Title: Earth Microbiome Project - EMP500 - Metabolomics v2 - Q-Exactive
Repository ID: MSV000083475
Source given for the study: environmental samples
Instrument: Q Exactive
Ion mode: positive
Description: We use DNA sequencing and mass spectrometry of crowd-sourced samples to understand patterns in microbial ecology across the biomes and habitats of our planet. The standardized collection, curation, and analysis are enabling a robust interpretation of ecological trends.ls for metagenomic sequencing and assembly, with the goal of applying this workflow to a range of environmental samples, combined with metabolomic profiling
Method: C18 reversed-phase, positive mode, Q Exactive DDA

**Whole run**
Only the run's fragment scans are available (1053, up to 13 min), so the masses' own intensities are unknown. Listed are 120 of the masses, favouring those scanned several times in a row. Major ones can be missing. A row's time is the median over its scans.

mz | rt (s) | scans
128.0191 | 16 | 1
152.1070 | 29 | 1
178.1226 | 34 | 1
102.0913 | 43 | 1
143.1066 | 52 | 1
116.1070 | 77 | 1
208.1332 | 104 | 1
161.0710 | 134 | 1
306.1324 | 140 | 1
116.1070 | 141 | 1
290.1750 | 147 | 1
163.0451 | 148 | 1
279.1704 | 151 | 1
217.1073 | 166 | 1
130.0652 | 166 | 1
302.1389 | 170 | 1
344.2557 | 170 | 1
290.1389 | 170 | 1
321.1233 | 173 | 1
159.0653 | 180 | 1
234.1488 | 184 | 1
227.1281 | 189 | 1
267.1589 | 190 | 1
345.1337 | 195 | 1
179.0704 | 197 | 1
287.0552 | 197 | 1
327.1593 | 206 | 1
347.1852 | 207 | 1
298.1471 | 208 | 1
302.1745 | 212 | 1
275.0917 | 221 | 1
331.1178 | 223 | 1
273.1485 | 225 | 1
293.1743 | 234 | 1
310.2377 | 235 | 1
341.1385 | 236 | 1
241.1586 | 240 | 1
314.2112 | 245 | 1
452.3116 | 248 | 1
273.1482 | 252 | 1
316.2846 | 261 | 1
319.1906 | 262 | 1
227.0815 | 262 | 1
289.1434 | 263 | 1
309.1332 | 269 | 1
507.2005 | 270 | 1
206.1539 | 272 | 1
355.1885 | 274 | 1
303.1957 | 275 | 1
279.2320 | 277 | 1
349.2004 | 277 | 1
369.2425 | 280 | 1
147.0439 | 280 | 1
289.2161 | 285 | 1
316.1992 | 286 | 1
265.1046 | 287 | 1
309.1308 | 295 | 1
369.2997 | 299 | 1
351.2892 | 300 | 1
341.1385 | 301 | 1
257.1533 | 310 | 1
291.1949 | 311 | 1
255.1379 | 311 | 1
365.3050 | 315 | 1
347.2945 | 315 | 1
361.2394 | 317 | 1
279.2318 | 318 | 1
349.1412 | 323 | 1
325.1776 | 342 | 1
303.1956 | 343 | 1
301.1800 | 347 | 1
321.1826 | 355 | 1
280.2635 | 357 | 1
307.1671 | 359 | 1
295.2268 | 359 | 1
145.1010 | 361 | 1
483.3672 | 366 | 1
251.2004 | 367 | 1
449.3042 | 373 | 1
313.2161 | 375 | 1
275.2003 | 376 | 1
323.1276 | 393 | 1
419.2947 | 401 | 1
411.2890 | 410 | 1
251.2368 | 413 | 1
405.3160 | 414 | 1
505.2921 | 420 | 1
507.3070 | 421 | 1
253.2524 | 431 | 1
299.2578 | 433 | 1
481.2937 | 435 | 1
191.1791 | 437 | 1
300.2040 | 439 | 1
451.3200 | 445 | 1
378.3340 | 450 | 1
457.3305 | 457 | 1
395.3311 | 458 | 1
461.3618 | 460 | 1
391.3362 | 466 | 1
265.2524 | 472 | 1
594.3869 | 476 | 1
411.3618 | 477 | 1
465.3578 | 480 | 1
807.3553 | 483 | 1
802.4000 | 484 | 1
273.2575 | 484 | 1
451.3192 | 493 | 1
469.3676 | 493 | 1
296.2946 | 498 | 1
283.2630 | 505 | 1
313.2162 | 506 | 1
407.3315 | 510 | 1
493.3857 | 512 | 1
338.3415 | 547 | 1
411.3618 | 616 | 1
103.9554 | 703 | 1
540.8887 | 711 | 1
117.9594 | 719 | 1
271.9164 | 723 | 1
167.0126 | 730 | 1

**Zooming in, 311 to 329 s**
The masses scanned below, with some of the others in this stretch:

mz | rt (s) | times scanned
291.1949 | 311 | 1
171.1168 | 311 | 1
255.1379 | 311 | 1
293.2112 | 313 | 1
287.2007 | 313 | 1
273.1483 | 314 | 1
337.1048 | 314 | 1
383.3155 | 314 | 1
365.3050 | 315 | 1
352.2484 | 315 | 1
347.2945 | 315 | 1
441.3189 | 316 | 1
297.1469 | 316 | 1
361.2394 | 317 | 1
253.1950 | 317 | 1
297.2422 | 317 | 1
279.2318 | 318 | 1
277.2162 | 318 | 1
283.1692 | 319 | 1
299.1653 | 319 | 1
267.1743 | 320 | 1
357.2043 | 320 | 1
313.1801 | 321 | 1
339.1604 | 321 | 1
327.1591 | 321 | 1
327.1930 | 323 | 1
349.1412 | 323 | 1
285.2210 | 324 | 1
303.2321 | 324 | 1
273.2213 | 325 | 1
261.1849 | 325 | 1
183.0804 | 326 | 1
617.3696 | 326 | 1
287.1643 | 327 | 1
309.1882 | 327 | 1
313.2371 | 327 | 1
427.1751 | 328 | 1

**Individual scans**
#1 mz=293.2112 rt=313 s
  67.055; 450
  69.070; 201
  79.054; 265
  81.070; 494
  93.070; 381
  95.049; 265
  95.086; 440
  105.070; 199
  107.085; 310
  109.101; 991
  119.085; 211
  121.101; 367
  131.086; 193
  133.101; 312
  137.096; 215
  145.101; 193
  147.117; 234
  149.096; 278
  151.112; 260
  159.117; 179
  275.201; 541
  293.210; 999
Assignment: The ion is C18H29O3+. Confidence 1.00.
Peaks:
  m/z 67.055 C5H7+
  m/z 69.070 C5H9+
  m/z 79.054 C6H7+
  m/z 81.070 C6H9+
  m/z 93.070 C7H9+
  m/z 95.049 C6H7O+
  m/z 95.086 C7H11+
  m/z 105.070 C8H9+
  m/z 107.085 C8H11+
  m/z 109.101 C8H13+
  m/z 119.085 C9H11+
  m/z 137.096 C9H13O+
  m/z 149.096 C10H13O+
  m/z 151.112 C10H15O+
  m/z 275.201 C18H27O2+ loss of H2O
  m/z 293.210 precursor

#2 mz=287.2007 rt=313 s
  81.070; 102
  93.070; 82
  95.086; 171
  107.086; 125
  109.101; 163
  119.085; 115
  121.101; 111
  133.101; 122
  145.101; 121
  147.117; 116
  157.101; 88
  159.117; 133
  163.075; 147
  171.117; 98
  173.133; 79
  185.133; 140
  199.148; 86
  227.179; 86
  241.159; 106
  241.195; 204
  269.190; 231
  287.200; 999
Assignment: The ion is C19H27O2+. Confidence 1.00.
Peaks:
  m/z 81.070 C6H9+
  m/z 93.070 C7H9+
  m/z 95.086 C7H11+
  m/z 107.086 C8H11+
  m/z 109.101 C8H13+
  m/z 119.085 C9H11+
  m/z 157.101 C12H13+
  m/z 163.075 C10H11O2+
  m/z 171.117 C13H15+
  m/z 173.133 C13H17+
  m/z 185.133 C14H17+
  m/z 199.148 C15H19+ loss of C4H8O2
  m/z 227.179 C17H23+ loss of C2H4O2
  m/z 241.159 C17H21O+ loss of C2H6O
  m/z 241.195 C18H25+ loss of CH2O2
  m/z 269.190 C19H25O+ loss of H2O
  m/z 287.200 precursor

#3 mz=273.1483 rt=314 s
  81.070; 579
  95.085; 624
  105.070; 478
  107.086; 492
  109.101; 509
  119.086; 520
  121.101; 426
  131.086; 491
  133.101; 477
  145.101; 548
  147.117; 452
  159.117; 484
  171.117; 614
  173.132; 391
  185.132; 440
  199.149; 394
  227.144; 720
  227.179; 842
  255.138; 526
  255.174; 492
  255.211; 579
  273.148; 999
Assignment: The ion is C17H21O3+. Confidence 0.99.
Peaks:
  m/z 81.070 C6H9+
  m/z 95.085 C7H11+
  m/z 105.070 C8H9+
  m/z 107.086 C8H11+
  m/z 109.101 C8H13+
  m/z 119.086 C9H11+
  m/z 171.117 C13H15+
  m/z 173.132 C13H17+
  m/z 185.132 C14H17+ loss of C3H4O3
  m/z 199.149 C15H19+ loss of C2H2O3
  m/z 227.144 C16H19O+ loss of CH2O2
  m/z 255.138 C17H19O2+ loss of H2O
  m/z 273.148 precursor

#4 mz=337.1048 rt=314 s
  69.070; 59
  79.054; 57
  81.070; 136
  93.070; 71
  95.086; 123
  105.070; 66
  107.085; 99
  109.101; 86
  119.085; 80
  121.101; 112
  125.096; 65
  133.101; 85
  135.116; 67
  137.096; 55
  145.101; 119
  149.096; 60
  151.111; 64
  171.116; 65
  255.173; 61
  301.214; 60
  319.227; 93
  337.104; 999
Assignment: Ion formula probably C18H18NaO5+. The call may need more than this one scan. Confidence 0.62.
Peaks:
  m/z 69.070 C5H9+
  m/z 79.054 C6H7+
  m/z 81.070 C6H9+
  m/z 93.070 C7H9+
  m/z 95.086 C7H11+
  m/z 105.070 C8H9+
  m/z 107.085 C8H11+
  m/z 109.101 C8H13+
  m/z 119.085 C9H11+
  m/z 125.096 C8H13O+
  m/z 135.116 C10H15+
  m/z 137.096 C9H13O+
  m/z 149.096 C10H13O+
  m/z 151.111 C10H15O+
  m/z 171.116 C13H15+
  m/z 337.104 precursor

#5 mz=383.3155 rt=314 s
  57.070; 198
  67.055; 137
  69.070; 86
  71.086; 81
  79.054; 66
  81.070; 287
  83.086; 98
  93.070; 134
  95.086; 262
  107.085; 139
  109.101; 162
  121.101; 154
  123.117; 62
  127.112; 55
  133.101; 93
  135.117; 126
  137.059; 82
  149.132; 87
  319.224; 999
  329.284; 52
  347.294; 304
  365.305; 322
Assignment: C23H43O4+; most likely C23H42O4 as [M+H]+. No structure assigned. Confidence 0.82.
Peaks:
  m/z 57.070 C4H9+
  m/z 67.055 C5H7+
  m/z 69.070 C5H9+
  m/z 71.086 C5H11+
  m/z 79.054 C6H7+
  m/z 81.070 C6H9+
  m/z 83.086 C6H11+
  m/z 93.070 C7H9+
  m/z 95.086 C7H11+
  m/z 107.085 C8H11+
  m/z 109.101 C8H13+
  m/z 123.117 C9H15+
  m/z 127.112 C8H15O+
  m/z 135.117 C10H15+
  m/z 137.059 C8H9O2+
  m/z 149.132 C11H17+
  m/z 329.284 C23H37O+ loss of 3 H2O
  m/z 347.294 C23H39O2+ loss of 2 H2O
  m/z 365.305 C23H41O3+ loss of H2O

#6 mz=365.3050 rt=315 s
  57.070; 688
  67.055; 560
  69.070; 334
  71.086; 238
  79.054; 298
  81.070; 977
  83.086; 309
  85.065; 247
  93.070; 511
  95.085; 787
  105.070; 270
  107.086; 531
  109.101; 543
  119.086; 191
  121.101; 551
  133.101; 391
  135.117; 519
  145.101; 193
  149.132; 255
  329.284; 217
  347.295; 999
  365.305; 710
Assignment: Comes out with scan 5, and together they fit one molecule, C23H42O4, as [M+H]+ there and [M+H-H2O]+ here. That would make the ion C23H41O3+.
Peaks:
  m/z 57.070 C4H9+
  m/z 67.055 C5H7+
  m/z 69.070 C5H9+
  m/z 71.086 C5H11+
  m/z 79.054 C6H7+
  m/z 81.070 C6H9+
  m/z 83.086 C6H11+
  m/z 85.065 C5H9O+
  m/z 93.070 C7H9+
  m/z 95.085 C7H11+
  m/z 105.070 C8H9+
  m/z 107.086 C8H11+
  m/z 109.101 C8H13+
  m/z 119.086 C9H11+
  m/z 135.117 C10H15+
  m/z 149.132 C11H17+
  m/z 329.284 C23H37O+ loss of 2 H2O
  m/z 347.295 C23H39O2+ loss of H2O
  m/z 365.305 precursor

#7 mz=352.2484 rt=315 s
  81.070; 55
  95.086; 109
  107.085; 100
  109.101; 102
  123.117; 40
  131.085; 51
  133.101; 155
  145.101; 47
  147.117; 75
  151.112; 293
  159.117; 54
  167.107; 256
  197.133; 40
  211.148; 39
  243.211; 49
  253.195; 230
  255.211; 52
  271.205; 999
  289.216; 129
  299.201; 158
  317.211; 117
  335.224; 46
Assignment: C20H34NO4+; most likely C20H30O4 as [M+NH4]+. No structure assigned. Confidence 0.97.
Peaks:
  m/z 81.070 C6H9+
  m/z 95.086 C7H11+
  m/z 107.085 C8H11+
  m/z 109.101 C8H13+
  m/z 151.112 C10H15O+
  m/z 167.107 C10H15O2+
  m/z 243.211 C18H27+
  m/z 253.195 C19H25+
  m/z 255.211 C19H27+
  m/z 271.205 C19H27O+
  m/z 289.216 C19H29O2+ loss of CH5NO2
  m/z 299.201 C20H27O2+ loss of 2 H2O + NH3
  m/z 317.211 C20H29O3+ loss of H2O + NH3

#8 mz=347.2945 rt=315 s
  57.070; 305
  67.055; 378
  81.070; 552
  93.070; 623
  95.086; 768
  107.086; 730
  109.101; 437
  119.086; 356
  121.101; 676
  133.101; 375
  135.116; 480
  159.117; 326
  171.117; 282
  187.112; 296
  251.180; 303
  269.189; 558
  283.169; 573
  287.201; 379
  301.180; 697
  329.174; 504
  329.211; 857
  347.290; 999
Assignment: Comes out with scan 5, and the two masses fit one molecule, C23H42O4, as [M+H]+ there and [M+H-2H2O]+ here. The ion is then C23H39O2+.
Peaks:
  m/z 57.070 C4H9+
  m/z 67.055 C5H7+
  m/z 81.070 C6H9+
  m/z 93.070 C7H9+
  m/z 95.086 C7H11+
  m/z 107.086 C8H11+
  m/z 109.101 C8H13+
  m/z 119.086 C9H11+
  m/z 135.116 C10H15+
  m/z 171.117 C13H15+
  m/z 187.112 C13H15O+
Candidates for C23H38O2 [M+H]+, with the chance of each:
  Rosterolone, CCCC1(O)CCC2C3CCC4CC(=O)CC(C)C4(C)C3CCC21C, p=0.46
  CCCC1(O)CCC2C3CCC4CC(=O)C(C)CC4(C)C3CCC21C, p=0.07
  CCC12CCC(C)(O)CC1CCC1C3CCC(C(C)=O)C3(C)CCC12, p=0.05
  not listed, p=0.42

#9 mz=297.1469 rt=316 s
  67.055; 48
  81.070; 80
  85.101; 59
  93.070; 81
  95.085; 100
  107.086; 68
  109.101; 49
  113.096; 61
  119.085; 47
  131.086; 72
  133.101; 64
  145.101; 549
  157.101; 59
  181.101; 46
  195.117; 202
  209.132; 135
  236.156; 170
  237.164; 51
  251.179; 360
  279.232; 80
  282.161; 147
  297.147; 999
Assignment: Small ions: 157.101 C12H13+, 119.085 C9H11+, 113.096 C7H13O+, 109.101 C8H13+, 107.086 C8H11+, 95.085 C7H11+, 93.070 C7H9+, 85.101 C6H13+, 81.070 C6H9+, 67.055 C5H7+. Formula: undetermined. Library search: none.

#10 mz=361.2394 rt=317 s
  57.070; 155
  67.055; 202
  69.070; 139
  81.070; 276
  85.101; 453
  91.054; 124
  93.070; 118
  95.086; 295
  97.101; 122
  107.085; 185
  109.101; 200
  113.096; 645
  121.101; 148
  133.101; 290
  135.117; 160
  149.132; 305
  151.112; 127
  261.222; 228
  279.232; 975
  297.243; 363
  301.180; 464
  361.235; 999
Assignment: Ion formula probably C22H33O4+. Confidence 0.77.
Peaks:
  m/z 57.070 C4H9+
  m/z 67.055 C5H7+
  m/z 69.070 C5H9+
  m/z 81.070 C6H9+
  m/z 85.101 C6H13+
  m/z 91.054 C7H7+
  m/z 93.070 C7H9+
  m/z 95.086 C7H11+
  m/z 97.101 C7H13+
  m/z 107.085 C8H11+
  m/z 109.101 C8H13+
  m/z 113.096 C7H13O+
  m/z 135.117 C10H15+
  m/z 149.132 C11H17+
  m/z 151.112 C10H15O+
  m/z 261.222 C18H29O+
  m/z 279.232 C18H31O2+ loss of C4H2O2
  m/z 301.180 C19H25O3+ loss of C3H8O
  m/z 361.235 precursor

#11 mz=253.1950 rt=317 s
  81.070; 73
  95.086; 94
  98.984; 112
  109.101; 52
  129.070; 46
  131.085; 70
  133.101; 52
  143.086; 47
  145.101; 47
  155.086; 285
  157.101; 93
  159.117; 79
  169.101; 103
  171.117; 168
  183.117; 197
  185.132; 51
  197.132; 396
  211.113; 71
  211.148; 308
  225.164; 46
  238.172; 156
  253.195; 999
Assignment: The ion is C19H25+. Confidence 1.00.
Peaks:
  m/z 81.070 C6H9+
  m/z 95.086 C7H11+
  m/z 109.101 C8H13+
  m/z 129.070 C10H9+
  m/z 143.086 C11H11+
  m/z 155.086 C12H11+ loss of C7H14
  m/z 157.101 C12H13+ loss of C7H12
  m/z 169.101 C13H13+ loss of C6H12
  m/z 171.117 C13H15+ loss of C6H10
  m/z 183.117 C14H15+ loss of C5H10
  m/z 185.132 C14H17+ loss of C5H8
  m/z 197.132 C15H17+ loss of C4H8
  m/z 211.148 C16H19+ loss of C3H6
  m/z 225.164 C17H21+ loss of C2H4
  m/z 238.172 C18H22+•
  m/z 253.195 precursor

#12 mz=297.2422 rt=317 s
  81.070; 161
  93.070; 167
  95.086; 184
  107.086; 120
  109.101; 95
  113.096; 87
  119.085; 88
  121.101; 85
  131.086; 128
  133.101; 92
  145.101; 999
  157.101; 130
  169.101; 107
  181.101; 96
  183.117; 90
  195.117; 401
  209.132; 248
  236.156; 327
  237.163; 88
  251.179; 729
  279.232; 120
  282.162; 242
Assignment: The ion is C18H33O3+. This scan alone may not settle the call.

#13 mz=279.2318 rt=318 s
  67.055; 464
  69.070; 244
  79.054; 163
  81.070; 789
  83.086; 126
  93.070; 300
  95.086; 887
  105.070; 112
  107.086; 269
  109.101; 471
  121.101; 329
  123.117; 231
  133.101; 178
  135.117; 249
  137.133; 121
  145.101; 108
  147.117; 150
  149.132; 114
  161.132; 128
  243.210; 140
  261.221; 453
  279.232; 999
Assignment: The ion is C18H31O2+. Confidence 1.00. Class: Fatty Acyls.
Peaks:
  m/z 67.055 C5H7+
  m/z 69.070 C5H9+
  m/z 79.054 C6H7+
  m/z 81.070 C6H9+
  m/z 83.086 C6H11+
  m/z 93.070 C7H9+
  m/z 95.086 C7H11+
  m/z 105.070 C8H9+
  m/z 107.086 C8H11+
  m/z 109.101 C8H13+
  m/z 123.117 C9H15+
  m/z 135.117 C10H15+
  m/z 137.133 C10H17+
  m/z 149.132 C11H17+
  m/z 161.132 C12H17+
  m/z 243.210 C18H27+ loss of 2 H2O
  m/z 261.221 C18H29O+ loss of H2O
  m/z 279.232 precursor

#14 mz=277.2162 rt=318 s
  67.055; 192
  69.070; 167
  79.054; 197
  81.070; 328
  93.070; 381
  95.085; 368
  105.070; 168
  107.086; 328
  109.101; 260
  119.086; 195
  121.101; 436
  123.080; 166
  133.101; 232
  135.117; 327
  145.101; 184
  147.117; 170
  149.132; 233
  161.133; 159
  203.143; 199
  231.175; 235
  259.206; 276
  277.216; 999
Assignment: The ion is C18H29O2+. Confidence 1.00.
Peaks:
  m/z 67.055 C5H7+
  m/z 69.070 C5H9+
  m/z 79.054 C6H7+
  m/z 81.070 C6H9+
  m/z 93.070 C7H9+
  m/z 95.085 C7H11+
  m/z 105.070 C8H9+
  m/z 107.086 C8H11+
  m/z 109.101 C8H13+
  m/z 119.086 C9H11+
  m/z 123.080 C8H11O+
  m/z 135.117 C10H15+
  m/z 149.132 C11H17+
  m/z 161.133 C12H17+
  m/z 203.143 C14H19O+ loss of C4H10O
  m/z 231.175 C16H23O+ loss of C2H6O
  m/z 259.206 C18H27O+ loss of H2O
  m/z 277.216 precursor

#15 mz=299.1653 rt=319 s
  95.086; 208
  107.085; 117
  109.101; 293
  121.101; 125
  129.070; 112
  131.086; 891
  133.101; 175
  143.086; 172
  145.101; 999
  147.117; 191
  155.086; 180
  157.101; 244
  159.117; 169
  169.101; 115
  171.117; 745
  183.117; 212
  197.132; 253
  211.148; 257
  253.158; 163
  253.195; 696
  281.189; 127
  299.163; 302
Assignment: The ion is C19H23O3+. Confidence 0.99.
Peaks:
  m/z 95.086 C7H11+
  m/z 107.085 C8H11+
  m/z 109.101 C8H13+
  m/z 129.070 C10H9+
  m/z 143.086 C11H11+
  m/z 155.086 C12H11+
  m/z 157.101 C12H13+
  m/z 169.101 C13H13+
  m/z 171.117 C13H15+
  m/z 183.117 C14H15+
  m/z 197.132 C15H17+
  m/z 211.148 C16H19+ loss of C3H4O3
  m/z 253.158 C18H21O+ loss of CH2O2
  m/z 299.163 precursor

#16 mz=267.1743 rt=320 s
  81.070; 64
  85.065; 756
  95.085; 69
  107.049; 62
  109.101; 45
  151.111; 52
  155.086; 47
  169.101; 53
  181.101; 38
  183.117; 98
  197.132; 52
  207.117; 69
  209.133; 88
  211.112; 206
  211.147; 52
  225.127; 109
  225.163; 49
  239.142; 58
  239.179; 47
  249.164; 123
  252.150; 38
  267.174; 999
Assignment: The ion is C19H23O+. Confidence 0.99.
Peaks:
  m/z 81.070 C6H9+
  m/z 85.065 C5H9O+
  m/z 95.085 C7H11+
  m/z 107.049 C7H7O+
  m/z 109.101 C8H13+
  m/z 151.111 C10H15O+
  m/z 155.086 C12H11+
  m/z 169.101 C13H13+ loss of C6H10O
  m/z 181.101 C14H13+ loss of C5H10O
  m/z 183.117 C14H15+ loss of C5H8O
  m/z 197.132 C15H17+ loss of C4H6O
  m/z 207.117 C16H15+ loss of C3H8O
  m/z 209.133 C16H17+ loss of C3H6O
  m/z 211.112 C15H15O+ loss of C4H8
  m/z 211.147 C16H19+ loss of C3H4O
  m/z 225.127 C16H17O+ loss of C3H6
  m/z 239.142 C17H19O+ loss of C2H4
  m/z 239.179 C18H23+ loss of CO
  m/z 249.164 C19H21+ loss of H2O
  m/z 267.174 precursor

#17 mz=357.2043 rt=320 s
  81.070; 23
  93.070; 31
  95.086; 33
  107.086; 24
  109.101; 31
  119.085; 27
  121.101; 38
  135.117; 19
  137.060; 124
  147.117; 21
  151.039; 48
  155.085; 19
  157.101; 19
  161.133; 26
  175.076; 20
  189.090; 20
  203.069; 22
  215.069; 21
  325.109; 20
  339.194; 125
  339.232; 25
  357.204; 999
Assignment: Ion formula probably C20H30NaO4+. Another ion of the same compound would help confirm this. Confidence 0.56.
Peaks:
  m/z 81.070 C6H9+
  m/z 93.070 C7H9+
  m/z 95.086 C7H11+
  m/z 107.086 C8H11+
  m/z 109.101 C8H13+
  m/z 119.085 C9H11+
  m/z 135.117 C10H15+
  m/z 137.060 C8H9O2+
  m/z 151.039 C8H7O3+
  m/z 155.085 C12H11+
  m/z 157.101 C12H13+
  m/z 161.133 C12H17+
  m/z 175.076 C11H11O2+
  m/z 189.090 C12H13O2+
  m/z 203.069 C12H11O3+
  m/z 339.194 C20H28NaO3+ loss of H2O
  m/z 357.204 precursor

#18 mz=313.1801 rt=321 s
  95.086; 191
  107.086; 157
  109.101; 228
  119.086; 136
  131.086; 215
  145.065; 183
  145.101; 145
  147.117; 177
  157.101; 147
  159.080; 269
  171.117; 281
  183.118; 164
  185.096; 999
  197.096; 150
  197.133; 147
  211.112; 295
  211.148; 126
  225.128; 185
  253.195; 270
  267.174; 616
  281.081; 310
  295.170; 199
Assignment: Losses from the precursor: H2O to 295.170, CH2O2 to 267.174. Small ions: 171.117 C13H15+, 157.101 C12H13+, 119.086 C9H11+, 109.101 C8H13+, 107.086 C8H11+, 95.086 C7H11+. Formula: undetermined. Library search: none.

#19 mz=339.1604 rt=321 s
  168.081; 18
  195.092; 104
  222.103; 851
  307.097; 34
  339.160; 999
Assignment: C22H19N4+; most likely C22H18N4 as [M+H]+. No structure assigned. Confidence 0.97. Class: Indoles and derivatives.
Peaks:
  m/z 195.092 C13H11N2+
  m/z 222.103 C14H12N3+
  m/z 339.160 precursor
Candidates for C22H18N4 [M+H]+, with the chance of each:
  2,5-bis(3-indolylmethyl)pyrazine, c1ccc2c(Cc3cnc(Cc4c[nH]c5ccccc45)cn3)c[nH]c2c1, p=0.45
  not listed, p=0.55

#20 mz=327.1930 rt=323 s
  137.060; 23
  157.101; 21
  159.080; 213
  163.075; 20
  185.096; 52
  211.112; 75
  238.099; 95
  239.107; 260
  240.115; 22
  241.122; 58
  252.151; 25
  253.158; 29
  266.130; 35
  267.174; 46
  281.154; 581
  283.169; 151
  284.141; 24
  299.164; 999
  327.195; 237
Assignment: Ion formula probably C21H27O3+. Confidence 0.78.
Peaks:
  m/z 159.080 C11H11O+
  m/z 185.096 C13H13O+
  m/z 211.112 C15H15O+
  m/z 239.107 C16H15O2+ loss of C5H12O
  m/z 241.122 C16H17O2+ loss of C5H10O
  m/z 267.174 C19H23O+ loss of C2H4O2
  m/z 281.154 C19H21O2+ loss of C2H6O
  m/z 283.169 C19H23O2+ loss of C2H4O
  m/z 299.164 C19H23O3+ loss of C2H4
  m/z 327.195 precursor

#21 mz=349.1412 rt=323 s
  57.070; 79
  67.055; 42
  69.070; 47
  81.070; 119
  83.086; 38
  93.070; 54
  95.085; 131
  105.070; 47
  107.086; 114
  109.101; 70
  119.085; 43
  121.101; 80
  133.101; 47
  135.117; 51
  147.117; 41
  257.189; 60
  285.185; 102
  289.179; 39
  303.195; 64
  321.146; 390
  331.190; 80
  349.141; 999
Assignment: Ion formula probably C20H22NaO4+. This scan alone may not settle the call. Confidence 0.69.
Peaks:
  m/z 57.070 C4H9+
  m/z 67.055 C5H7+
  m/z 69.070 C5H9+
  m/z 81.070 C6H9+
  m/z 83.086 C6H11+
  m/z 93.070 C7H9+
  m/z 95.085 C7H11+
  m/z 105.070 C8H9+
  m/z 107.086 C8H11+
  m/z 109.101 C8H13+
  m/z 119.085 C9H11+
  m/z 135.117 C10H15+
  m/z 321.146 C19H22NaO3+ loss of CO
  m/z 349.141 precursor

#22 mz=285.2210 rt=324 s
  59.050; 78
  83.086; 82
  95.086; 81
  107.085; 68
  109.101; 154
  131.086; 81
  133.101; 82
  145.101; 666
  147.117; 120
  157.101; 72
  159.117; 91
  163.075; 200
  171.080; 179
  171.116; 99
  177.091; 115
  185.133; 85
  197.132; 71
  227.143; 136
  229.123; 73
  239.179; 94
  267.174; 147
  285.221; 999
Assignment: The ion is C20H29O+. Confidence 1.00.
Peaks:
  m/z 59.050 C3H7O+
  m/z 83.086 C6H11+
  m/z 95.086 C7H11+
  m/z 107.085 C8H11+
  m/z 109.101 C8H13+
  m/z 157.101 C12H13+
  m/z 171.080 C12H11O+
  m/z 171.116 C13H15+
  m/z 185.133 C14H17+
  m/z 197.132 C15H17+ loss of C5H12O
  m/z 227.143 C16H19O+ loss of C4H10
  m/z 239.179 C18H23+ loss of C2H6O
  m/z 285.221 precursor

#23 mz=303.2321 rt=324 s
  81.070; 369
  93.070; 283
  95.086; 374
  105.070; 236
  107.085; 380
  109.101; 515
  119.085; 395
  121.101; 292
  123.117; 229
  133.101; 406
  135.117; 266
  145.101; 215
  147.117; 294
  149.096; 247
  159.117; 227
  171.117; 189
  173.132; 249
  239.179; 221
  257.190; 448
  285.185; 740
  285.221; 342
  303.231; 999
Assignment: The ion is C20H31O2+. Confidence 1.00.
Peaks:
  m/z 81.070 C6H9+
  m/z 93.070 C7H9+
  m/z 95.086 C7H11+
  m/z 105.070 C8H9+
  m/z 107.085 C8H11+
  m/z 109.101 C8H13+
  m/z 119.085 C9H11+
  m/z 123.117 C9H15+
  m/z 135.117 C10H15+
  m/z 149.096 C10H13O+
  m/z 171.117 C13H15+
  m/z 173.132 C13H17+
  m/z 239.179 C18H23+
  m/z 257.190 C18H25O+ loss of C2H6O
  m/z 285.221 C20H29O+ loss of H2O
  m/z 303.231 precursor

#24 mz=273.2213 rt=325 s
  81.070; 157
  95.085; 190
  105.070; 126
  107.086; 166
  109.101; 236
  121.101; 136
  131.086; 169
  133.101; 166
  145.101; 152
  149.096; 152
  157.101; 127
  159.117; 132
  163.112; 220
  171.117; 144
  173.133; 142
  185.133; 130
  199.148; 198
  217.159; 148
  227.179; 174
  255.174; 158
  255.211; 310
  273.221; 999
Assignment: The ion is C19H29O+. Confidence 1.00.
Peaks:
  m/z 81.070 C6H9+
  m/z 95.085 C7H11+
  m/z 105.070 C8H9+
  m/z 107.086 C8H11+
  m/z 109.101 C8H13+
  m/z 149.096 C10H13O+
  m/z 157.101 C12H13+
  m/z 163.112 C11H15O+
  m/z 171.117 C13H15+
  m/z 173.133 C13H17+
  m/z 185.133 C14H17+ loss of C5H12O
  m/z 199.148 C15H19+ loss of C4H10O
  m/z 217.159 C15H21O+ loss of C4H8
  m/z 227.179 C17H23+ loss of C2H6O
  m/z 255.211 C19H27+ loss of H2O
  m/z 273.221 precursor

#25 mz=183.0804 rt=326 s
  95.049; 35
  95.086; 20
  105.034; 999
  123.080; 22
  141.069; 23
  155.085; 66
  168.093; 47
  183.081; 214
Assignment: The ion is C13H11O+. Confidence 1.00.
Peaks:
  m/z 105.034 C7H5O+ loss of C6H6
  m/z 155.085 C12H11+ loss of CO
  m/z 183.081 precursor

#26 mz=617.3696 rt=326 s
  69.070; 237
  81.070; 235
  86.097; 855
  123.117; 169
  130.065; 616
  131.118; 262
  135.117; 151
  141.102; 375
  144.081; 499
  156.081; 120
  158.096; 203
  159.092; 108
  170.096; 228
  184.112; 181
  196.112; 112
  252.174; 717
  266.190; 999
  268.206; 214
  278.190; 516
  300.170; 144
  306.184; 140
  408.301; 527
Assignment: Small ions: 170.096 C12H12N+, 159.092 C10H11N2+, 158.096 C11H12N+, 156.081 C11H10N+, 144.081 C10H10N+, 141.102 C7H13N2O+, 135.117 C10H15+, 131.118 C6H15N2O+, 130.065 C9H8N+, 123.117 C9H15+, 86.097 C5H12N+, 81.070 C6H9+, 69.070 C5H9+. Candidate ion formulas, none certain: C36H49N4O5+, score 0.20. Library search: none.

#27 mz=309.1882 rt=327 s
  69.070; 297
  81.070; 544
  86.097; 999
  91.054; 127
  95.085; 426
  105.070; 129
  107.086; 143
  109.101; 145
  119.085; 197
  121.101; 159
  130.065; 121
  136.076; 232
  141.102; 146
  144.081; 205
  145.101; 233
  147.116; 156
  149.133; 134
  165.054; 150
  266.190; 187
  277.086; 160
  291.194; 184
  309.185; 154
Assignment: Small ions: 149.133 C11H17+, 141.102 C7H13N2O+, 119.085 C9H11+, 109.101 C8H13+, 107.086 C8H11+, 105.070 C8H9+, 95.085 C7H11+, 91.054 C7H7+, 86.097 C5H12N+, 81.070 C6H9+, 69.070 C5H9+. Formula: undetermined. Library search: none.

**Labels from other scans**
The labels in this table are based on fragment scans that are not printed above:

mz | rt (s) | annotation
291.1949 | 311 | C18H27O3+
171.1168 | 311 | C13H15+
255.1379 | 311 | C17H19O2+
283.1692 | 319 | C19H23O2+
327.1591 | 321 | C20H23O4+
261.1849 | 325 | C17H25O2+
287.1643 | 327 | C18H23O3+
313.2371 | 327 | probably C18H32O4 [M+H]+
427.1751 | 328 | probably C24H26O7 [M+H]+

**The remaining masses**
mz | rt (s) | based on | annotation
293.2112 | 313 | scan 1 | C18H29O3+
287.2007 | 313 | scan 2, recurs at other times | C19H27O2+ (perhaps background, or a peak's tail)
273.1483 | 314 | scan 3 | C17H21O3+
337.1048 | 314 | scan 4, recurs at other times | tentatively C18H18NaO5+ (perhaps background, or a peak's tail)
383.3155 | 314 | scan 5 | probably C23H42O4 [M+H]+
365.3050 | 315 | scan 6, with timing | probably [M+H-H2O]+ of the molecule that gives 383.3155 (C23H42O4)
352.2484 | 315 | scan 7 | probably C20H30O4 [M+NH4]+
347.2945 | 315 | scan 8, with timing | probably [M+H-2H2O]+ of the molecule that gives 383.3155 (C23H42O4)
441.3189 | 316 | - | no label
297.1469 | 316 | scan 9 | no label
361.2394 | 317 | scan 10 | tentatively C22H33O4+
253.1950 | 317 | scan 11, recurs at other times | C19H25+ (perhaps background, or a peak's tail)
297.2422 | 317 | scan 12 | probably C18H33O3+
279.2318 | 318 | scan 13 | C18H31O2+
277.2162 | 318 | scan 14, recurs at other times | C18H29O2+ (perhaps background, or a peak's tail)
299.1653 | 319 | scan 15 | C19H23O3+
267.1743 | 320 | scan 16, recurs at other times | C19H23O+ (perhaps background, or a peak's tail)
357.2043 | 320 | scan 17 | tentatively C20H30NaO4+
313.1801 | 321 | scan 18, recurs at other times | no label (perhaps background, or a peak's tail)
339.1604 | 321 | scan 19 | probably C22H18N4 [M+H]+
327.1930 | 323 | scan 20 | tentatively C21H27O3+
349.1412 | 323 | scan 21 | tentatively C20H22NaO4+
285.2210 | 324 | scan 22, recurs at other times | C20H29O+ (perhaps background, or a peak's tail)
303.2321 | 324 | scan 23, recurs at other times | C20H31O2+ (perhaps background, or a peak's tail)
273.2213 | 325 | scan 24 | C19H29O+
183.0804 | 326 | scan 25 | C13H11O+
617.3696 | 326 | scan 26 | no label
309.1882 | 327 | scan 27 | no label

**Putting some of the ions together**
- At 314 s, 3 masses probably come from one molecule, C23H42O4: 383.3155 [M+H]+, 365.3050 [M+H-H2O]+ and 347.2945 [M+H-2H2O]+.